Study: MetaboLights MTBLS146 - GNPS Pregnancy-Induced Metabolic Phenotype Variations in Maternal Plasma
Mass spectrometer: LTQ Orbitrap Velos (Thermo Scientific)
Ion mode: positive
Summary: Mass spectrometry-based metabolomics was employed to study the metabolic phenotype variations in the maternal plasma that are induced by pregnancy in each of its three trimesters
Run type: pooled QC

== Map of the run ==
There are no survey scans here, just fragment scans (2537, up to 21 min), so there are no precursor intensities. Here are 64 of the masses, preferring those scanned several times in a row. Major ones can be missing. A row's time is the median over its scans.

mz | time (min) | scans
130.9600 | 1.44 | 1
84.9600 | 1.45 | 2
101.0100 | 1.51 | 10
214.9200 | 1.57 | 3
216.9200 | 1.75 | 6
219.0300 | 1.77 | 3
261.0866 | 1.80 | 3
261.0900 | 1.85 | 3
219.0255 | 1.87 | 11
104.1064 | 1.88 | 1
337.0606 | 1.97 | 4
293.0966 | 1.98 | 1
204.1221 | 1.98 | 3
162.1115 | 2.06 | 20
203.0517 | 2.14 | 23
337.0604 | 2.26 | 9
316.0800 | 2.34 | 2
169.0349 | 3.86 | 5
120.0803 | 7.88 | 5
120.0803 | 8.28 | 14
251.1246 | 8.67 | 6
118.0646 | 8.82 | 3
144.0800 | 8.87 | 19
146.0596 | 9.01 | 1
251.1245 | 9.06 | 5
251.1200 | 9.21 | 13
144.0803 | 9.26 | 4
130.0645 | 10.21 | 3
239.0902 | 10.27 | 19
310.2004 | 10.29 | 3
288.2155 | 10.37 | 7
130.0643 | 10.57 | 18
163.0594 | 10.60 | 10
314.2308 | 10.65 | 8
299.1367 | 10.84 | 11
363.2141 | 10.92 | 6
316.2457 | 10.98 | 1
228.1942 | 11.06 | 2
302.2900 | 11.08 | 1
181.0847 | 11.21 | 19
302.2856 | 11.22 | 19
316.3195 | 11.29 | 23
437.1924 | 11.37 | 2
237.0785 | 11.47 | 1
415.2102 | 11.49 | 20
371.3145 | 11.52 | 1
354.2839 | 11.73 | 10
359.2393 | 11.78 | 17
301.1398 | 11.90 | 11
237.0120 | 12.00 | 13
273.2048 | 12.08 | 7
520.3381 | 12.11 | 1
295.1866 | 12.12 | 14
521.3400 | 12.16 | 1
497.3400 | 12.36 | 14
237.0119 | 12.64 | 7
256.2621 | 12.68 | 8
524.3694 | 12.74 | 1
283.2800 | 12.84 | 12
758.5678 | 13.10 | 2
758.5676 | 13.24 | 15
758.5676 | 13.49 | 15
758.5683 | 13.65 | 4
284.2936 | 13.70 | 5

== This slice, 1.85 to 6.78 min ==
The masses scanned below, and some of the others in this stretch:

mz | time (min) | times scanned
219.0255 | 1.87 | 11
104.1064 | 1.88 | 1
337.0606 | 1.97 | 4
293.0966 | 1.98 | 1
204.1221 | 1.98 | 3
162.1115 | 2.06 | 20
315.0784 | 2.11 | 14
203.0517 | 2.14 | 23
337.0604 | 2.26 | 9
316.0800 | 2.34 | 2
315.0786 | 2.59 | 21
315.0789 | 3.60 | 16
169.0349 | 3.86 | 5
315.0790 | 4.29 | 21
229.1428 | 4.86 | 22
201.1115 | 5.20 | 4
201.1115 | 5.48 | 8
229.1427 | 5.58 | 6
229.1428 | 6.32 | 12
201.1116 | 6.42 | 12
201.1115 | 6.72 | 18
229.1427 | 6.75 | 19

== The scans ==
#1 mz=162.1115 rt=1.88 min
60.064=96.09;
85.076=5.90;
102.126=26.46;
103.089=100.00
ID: Tentative composition C7H16NO3+. This scan alone may not settle the call. Some main peaks are unassigned, so the spectrum may be mixed.

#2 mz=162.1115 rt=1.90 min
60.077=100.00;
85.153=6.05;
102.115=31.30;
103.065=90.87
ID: Tentative composition C7H16NO3+. This scan alone may not settle the call. Some main peaks are unassigned, so the spectrum may be mixed.

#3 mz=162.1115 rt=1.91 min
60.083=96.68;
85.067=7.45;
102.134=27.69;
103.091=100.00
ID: Tentative composition C7H16NO3+. This scan alone may not settle the call. Some main peaks are unassigned, so the spectrum may be mixed.

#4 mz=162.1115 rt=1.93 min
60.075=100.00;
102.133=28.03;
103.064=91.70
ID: Tentative composition C7H16NO3+. This scan alone may not settle the call. Some main peaks are unassigned, so the spectrum may be mixed.

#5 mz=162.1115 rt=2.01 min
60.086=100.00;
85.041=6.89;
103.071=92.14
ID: Tentative composition C7H16NO3+. This scan alone may not settle the call. Some main peaks are unassigned, so the spectrum may be mixed.

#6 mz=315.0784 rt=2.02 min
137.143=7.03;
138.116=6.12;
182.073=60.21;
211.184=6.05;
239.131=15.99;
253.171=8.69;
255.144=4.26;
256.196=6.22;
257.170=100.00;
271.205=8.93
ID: Tentative composition C10H16N2NaO8+. This scan alone may not settle the call. Some main peaks are unassigned, so the spectrum may be mixed.

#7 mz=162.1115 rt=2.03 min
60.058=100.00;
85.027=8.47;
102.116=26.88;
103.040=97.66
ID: Tentative composition C7H16NO3+. This scan alone may not settle the call. (p = 0.77).
Annotated peaks: 103.040 C4H7O3+ (C3H9N lost); 85.027 C4H5O2+

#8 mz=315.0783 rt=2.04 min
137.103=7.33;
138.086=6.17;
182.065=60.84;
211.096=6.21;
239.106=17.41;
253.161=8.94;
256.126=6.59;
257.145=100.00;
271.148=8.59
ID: Tentative composition C10H16N2NaO8+. This scan alone may not settle the call. Some main peaks are unassigned, so the spectrum may be mixed.

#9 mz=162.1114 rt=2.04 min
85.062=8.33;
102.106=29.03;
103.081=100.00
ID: Tentative composition C7H16NO3+. This scan alone may not settle the call. Some main peaks are unassigned, so the spectrum may be mixed.

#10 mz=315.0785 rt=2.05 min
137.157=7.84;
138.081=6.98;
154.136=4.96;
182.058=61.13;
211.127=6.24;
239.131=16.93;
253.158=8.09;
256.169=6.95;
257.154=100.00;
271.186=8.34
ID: Tentative composition C10H16N2NaO8+. This scan alone may not settle the call. Some main peaks are unassigned, so the spectrum may be mixed.

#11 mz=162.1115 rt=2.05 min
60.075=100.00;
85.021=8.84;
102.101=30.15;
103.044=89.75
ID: Tentative composition C7H16NO3+. Some main peaks are unassigned, so the spectrum may be mixed.

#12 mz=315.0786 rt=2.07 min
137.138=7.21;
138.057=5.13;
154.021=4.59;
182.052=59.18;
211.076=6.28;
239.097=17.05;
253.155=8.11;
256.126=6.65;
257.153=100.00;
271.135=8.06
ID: Tentative composition C10H16N2NaO8+. This scan alone may not settle the call. Some main peaks are unassigned, so the spectrum may be mixed.

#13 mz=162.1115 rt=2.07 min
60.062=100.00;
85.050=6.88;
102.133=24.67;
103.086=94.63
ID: Tentative composition C7H16NO3+. This scan alone may not settle the call. Some main peaks are unassigned, so the spectrum may be mixed.

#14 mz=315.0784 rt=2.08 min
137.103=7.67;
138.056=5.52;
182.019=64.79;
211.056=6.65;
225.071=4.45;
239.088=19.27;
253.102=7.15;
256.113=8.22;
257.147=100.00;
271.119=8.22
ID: Tentative composition C10H16N2NaO8+. This scan alone may not settle the call. Some main peaks are unassigned, so the spectrum may be mixed.

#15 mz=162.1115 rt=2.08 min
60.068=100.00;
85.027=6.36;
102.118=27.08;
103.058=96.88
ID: Tentative composition C7H16NO3+. This scan alone may not settle the call. Some main peaks are unassigned, so the spectrum may be mixed.

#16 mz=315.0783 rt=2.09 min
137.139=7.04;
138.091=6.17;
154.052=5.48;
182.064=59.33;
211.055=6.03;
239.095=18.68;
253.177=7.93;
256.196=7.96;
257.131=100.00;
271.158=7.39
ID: Tentative composition C10H16N2NaO8+. This scan alone may not settle the call. Some main peaks are unassigned, so the spectrum may be mixed.

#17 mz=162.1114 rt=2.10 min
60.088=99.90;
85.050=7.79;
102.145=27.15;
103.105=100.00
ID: Tentative composition C7H16NO3+. This scan alone may not settle the call. Some main peaks are unassigned, so the spectrum may be mixed.

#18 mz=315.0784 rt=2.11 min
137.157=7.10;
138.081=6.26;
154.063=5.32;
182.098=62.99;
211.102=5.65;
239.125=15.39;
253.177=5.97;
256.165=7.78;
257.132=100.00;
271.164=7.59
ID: Tentative composition C10H16N2NaO8+. This scan alone may not settle the call. Some main peaks are unassigned, so the spectrum may be mixed.

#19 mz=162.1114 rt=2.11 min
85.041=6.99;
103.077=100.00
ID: Tentative composition C7H16NO3+. This scan alone may not settle the call. Some main peaks are unassigned, so the spectrum may be mixed.

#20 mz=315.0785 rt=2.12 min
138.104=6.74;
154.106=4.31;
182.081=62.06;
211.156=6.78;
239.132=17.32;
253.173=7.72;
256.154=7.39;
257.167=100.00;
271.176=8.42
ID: Tentative composition C10H16N2NaO8+. This scan alone may not settle the call. Some main peaks are unassigned, so the spectrum may be mixed.

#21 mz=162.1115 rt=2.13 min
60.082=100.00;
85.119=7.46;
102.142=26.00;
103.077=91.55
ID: Tentative composition C7H16NO3+. This scan alone may not settle the call. Some main peaks are unassigned, so the spectrum may be mixed.

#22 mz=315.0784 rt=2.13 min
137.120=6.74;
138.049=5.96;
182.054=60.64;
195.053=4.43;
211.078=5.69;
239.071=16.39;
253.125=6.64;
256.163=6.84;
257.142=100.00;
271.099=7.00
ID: Tentative composition C10H16N2NaO8+. This scan alone may not settle the call. Some main peaks are unassigned, so the spectrum may be mixed.

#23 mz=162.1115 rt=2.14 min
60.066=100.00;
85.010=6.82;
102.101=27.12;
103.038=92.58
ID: Tentative composition C7H16NO3+. This scan alone may not settle the call. Some main peaks are unassigned, so the spectrum may be mixed.

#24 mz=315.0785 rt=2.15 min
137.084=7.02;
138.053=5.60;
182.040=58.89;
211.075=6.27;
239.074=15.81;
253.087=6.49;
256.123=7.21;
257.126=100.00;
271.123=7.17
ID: Tentative composition C10H16N2NaO8+. This scan alone may not settle the call. Some main peaks are unassigned, so the spectrum may be mixed.

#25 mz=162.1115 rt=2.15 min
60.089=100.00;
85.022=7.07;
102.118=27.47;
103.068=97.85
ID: Tentative composition C7H16NO3+. This scan alone may not settle the call. Some main peaks are unassigned, so the spectrum may be mixed.

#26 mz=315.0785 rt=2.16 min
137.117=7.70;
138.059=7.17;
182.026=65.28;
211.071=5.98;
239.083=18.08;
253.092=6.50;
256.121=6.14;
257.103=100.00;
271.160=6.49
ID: Tentative composition C10H16N2NaO8+. This scan alone may not settle the call. Some main peaks are unassigned, so the spectrum may be mixed.

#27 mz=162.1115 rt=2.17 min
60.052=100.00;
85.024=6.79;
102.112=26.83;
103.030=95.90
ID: Tentative composition C7H16NO3+. This scan alone may not settle the call. Some main peaks are unassigned, so the spectrum may be mixed.

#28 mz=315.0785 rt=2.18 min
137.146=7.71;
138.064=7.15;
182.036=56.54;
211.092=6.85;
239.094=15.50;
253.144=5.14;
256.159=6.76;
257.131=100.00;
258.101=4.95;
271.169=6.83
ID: Tentative composition C10H16N2NaO8+. This scan alone may not settle the call. Some main peaks are unassigned, so the spectrum may be mixed.

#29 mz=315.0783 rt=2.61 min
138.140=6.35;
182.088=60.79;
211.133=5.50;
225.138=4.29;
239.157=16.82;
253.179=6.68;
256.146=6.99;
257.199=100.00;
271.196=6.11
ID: Tentative composition C10H16N2NaO8+. This scan alone may not settle the call. Some main peaks are unassigned, so the spectrum may be mixed.

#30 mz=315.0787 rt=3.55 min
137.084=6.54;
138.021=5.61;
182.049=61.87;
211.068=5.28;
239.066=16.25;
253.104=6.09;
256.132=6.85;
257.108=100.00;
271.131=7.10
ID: Tentative composition C10H16N2NaO8+. Some main peaks are unassigned, so the spectrum may be mixed.

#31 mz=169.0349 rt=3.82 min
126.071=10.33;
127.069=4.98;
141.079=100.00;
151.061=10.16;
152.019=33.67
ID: Tentative composition C5H5N4O3+. This scan alone may not settle the call. Some main peaks are unassigned, so the spectrum may be mixed.

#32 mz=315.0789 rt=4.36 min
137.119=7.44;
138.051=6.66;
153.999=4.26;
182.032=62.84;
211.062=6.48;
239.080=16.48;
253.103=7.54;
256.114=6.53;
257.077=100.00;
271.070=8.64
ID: Best structure, with high confidence: EDTA, O=C(O)CN(CCN(CC(=O)O)CC(=O)O)CC(=O)O (C10H16N2O8, [M+Na]+). (p = 1.00).
Annotated peaks: 153.999 C2H4NO7+ (C8H12NNaO lost)
Possible structures for C10H16N2O8 [M+Na]+ (probability): 100% EDTA, O=C(O)CN(CCN(CC(=O)O)CC(=O)O)CC(=O)O; 0% other

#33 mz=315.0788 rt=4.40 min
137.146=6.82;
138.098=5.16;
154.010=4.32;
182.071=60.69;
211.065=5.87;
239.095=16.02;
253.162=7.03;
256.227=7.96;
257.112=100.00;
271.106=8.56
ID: Ion formula C10H16N2NaO8+; adduct and structure open. This scan alone may not settle the call. Some main peaks are unassigned, so the spectrum may be mixed.

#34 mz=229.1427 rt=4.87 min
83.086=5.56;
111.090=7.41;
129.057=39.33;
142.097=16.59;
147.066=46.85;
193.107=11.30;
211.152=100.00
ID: Ion formula C12H21O4+; adduct and structure open. This scan alone may not settle the call. Some main peaks are unassigned, so the spectrum may be mixed.

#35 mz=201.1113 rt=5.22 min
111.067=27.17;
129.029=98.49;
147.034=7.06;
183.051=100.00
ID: Tentative composition C10H17O4+. This scan alone may not settle the call. Some main peaks are unassigned, so the spectrum may be mixed.

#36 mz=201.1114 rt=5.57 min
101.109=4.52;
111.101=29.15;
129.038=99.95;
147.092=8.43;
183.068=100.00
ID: Tentative composition C10H17O4+. This scan alone may not settle the call. Some main peaks are unassigned, so the spectrum may be mixed.

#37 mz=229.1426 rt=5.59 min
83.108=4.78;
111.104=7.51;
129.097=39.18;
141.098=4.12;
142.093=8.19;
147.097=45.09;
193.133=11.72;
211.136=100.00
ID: Tentative composition C12H21O4+. This scan alone may not settle the call. Some main peaks are unassigned, so the spectrum may be mixed.

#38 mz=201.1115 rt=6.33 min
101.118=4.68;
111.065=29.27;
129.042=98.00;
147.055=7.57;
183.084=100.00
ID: Tentative composition C10H17O4+. This scan alone may not settle the call. Some main peaks are unassigned, so the spectrum may be mixed.

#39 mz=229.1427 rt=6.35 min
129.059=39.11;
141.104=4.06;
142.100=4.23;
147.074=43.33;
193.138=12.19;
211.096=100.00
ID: Tentative composition C12H21O4+. This scan alone may not settle the call. Some main peaks are unassigned, so the spectrum may be mixed.

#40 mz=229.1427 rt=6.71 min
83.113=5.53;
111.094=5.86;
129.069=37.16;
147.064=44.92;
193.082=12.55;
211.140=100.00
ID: Ion formula C12H21O4+; adduct and structure open. This scan alone may not settle the call. Some main peaks are unassigned, so the spectrum may be mixed.

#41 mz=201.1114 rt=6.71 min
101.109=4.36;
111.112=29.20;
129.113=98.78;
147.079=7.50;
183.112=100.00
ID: Tentative composition C10H17O4+. This scan alone may not settle the call. Some main peaks are unassigned, so the spectrum may be mixed.

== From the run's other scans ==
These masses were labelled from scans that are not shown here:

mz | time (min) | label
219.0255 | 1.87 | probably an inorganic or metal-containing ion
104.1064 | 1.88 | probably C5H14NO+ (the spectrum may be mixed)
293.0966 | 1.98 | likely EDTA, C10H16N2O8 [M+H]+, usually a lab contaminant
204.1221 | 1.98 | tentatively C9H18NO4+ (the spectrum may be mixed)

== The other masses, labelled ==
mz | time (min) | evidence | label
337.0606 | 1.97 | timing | probably [M+2Na-H]+ of the molecule that gives 293.0966 (likely EDTA), usually a lab contaminant
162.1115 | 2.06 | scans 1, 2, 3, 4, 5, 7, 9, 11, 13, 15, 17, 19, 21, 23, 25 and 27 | tentatively C7H16NO3+ (the spectrum may be mixed)
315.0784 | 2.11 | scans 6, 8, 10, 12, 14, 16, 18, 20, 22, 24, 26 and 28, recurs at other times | tentatively C10H16N2NaO8+ (the spectrum may be mixed) (perhaps background, or a peak's tail)
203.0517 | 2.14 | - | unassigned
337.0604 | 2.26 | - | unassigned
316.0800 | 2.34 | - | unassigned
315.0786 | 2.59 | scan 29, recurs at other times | tentatively C10H16N2NaO8+ (the spectrum may be mixed) (perhaps background, or a peak's tail)
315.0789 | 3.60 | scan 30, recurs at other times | tentatively C10H16N2NaO8+ (the spectrum may be mixed) (perhaps background, or a peak's tail)
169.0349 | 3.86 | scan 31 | tentatively C5H5N4O3+ (the spectrum may be mixed)
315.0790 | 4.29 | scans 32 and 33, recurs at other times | EDTA, C10H16N2O8 [M+Na]+, usually a lab contaminant (perhaps background, or a peak's tail)
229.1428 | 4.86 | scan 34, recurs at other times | probably C12H21O4+ (the spectrum may be mixed) (perhaps background, or a peak's tail)
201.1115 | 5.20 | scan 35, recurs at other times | tentatively C10H17O4+ (the spectrum may be mixed) (perhaps background, or a peak's tail)
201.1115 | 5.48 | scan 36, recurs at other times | tentatively C10H17O4+ (the spectrum may be mixed) (perhaps background, or a peak's tail)
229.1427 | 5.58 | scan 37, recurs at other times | tentatively C12H21O4+ (the spectrum may be mixed) (perhaps background, or a peak's tail)
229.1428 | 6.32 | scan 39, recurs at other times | tentatively C12H21O4+ (the spectrum may be mixed) (perhaps background, or a peak's tail)
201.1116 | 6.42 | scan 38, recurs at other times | tentatively C10H17O4+ (the spectrum may be mixed) (perhaps background, or a peak's tail)
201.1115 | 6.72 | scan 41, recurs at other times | tentatively C10H17O4+ (the spectrum may be mixed) (perhaps background, or a peak's tail)
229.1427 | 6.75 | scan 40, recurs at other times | probably C12H21O4+ (the spectrum may be mixed) (perhaps background, or a peak's tail)

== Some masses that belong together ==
- At 1.98 min, 2 masses probably come from one molecule, likely EDTA (C10H16N2O8), usually a lab contaminant: 293.0966 [M+H]+ and 337.0606 [M+2Na-H]+.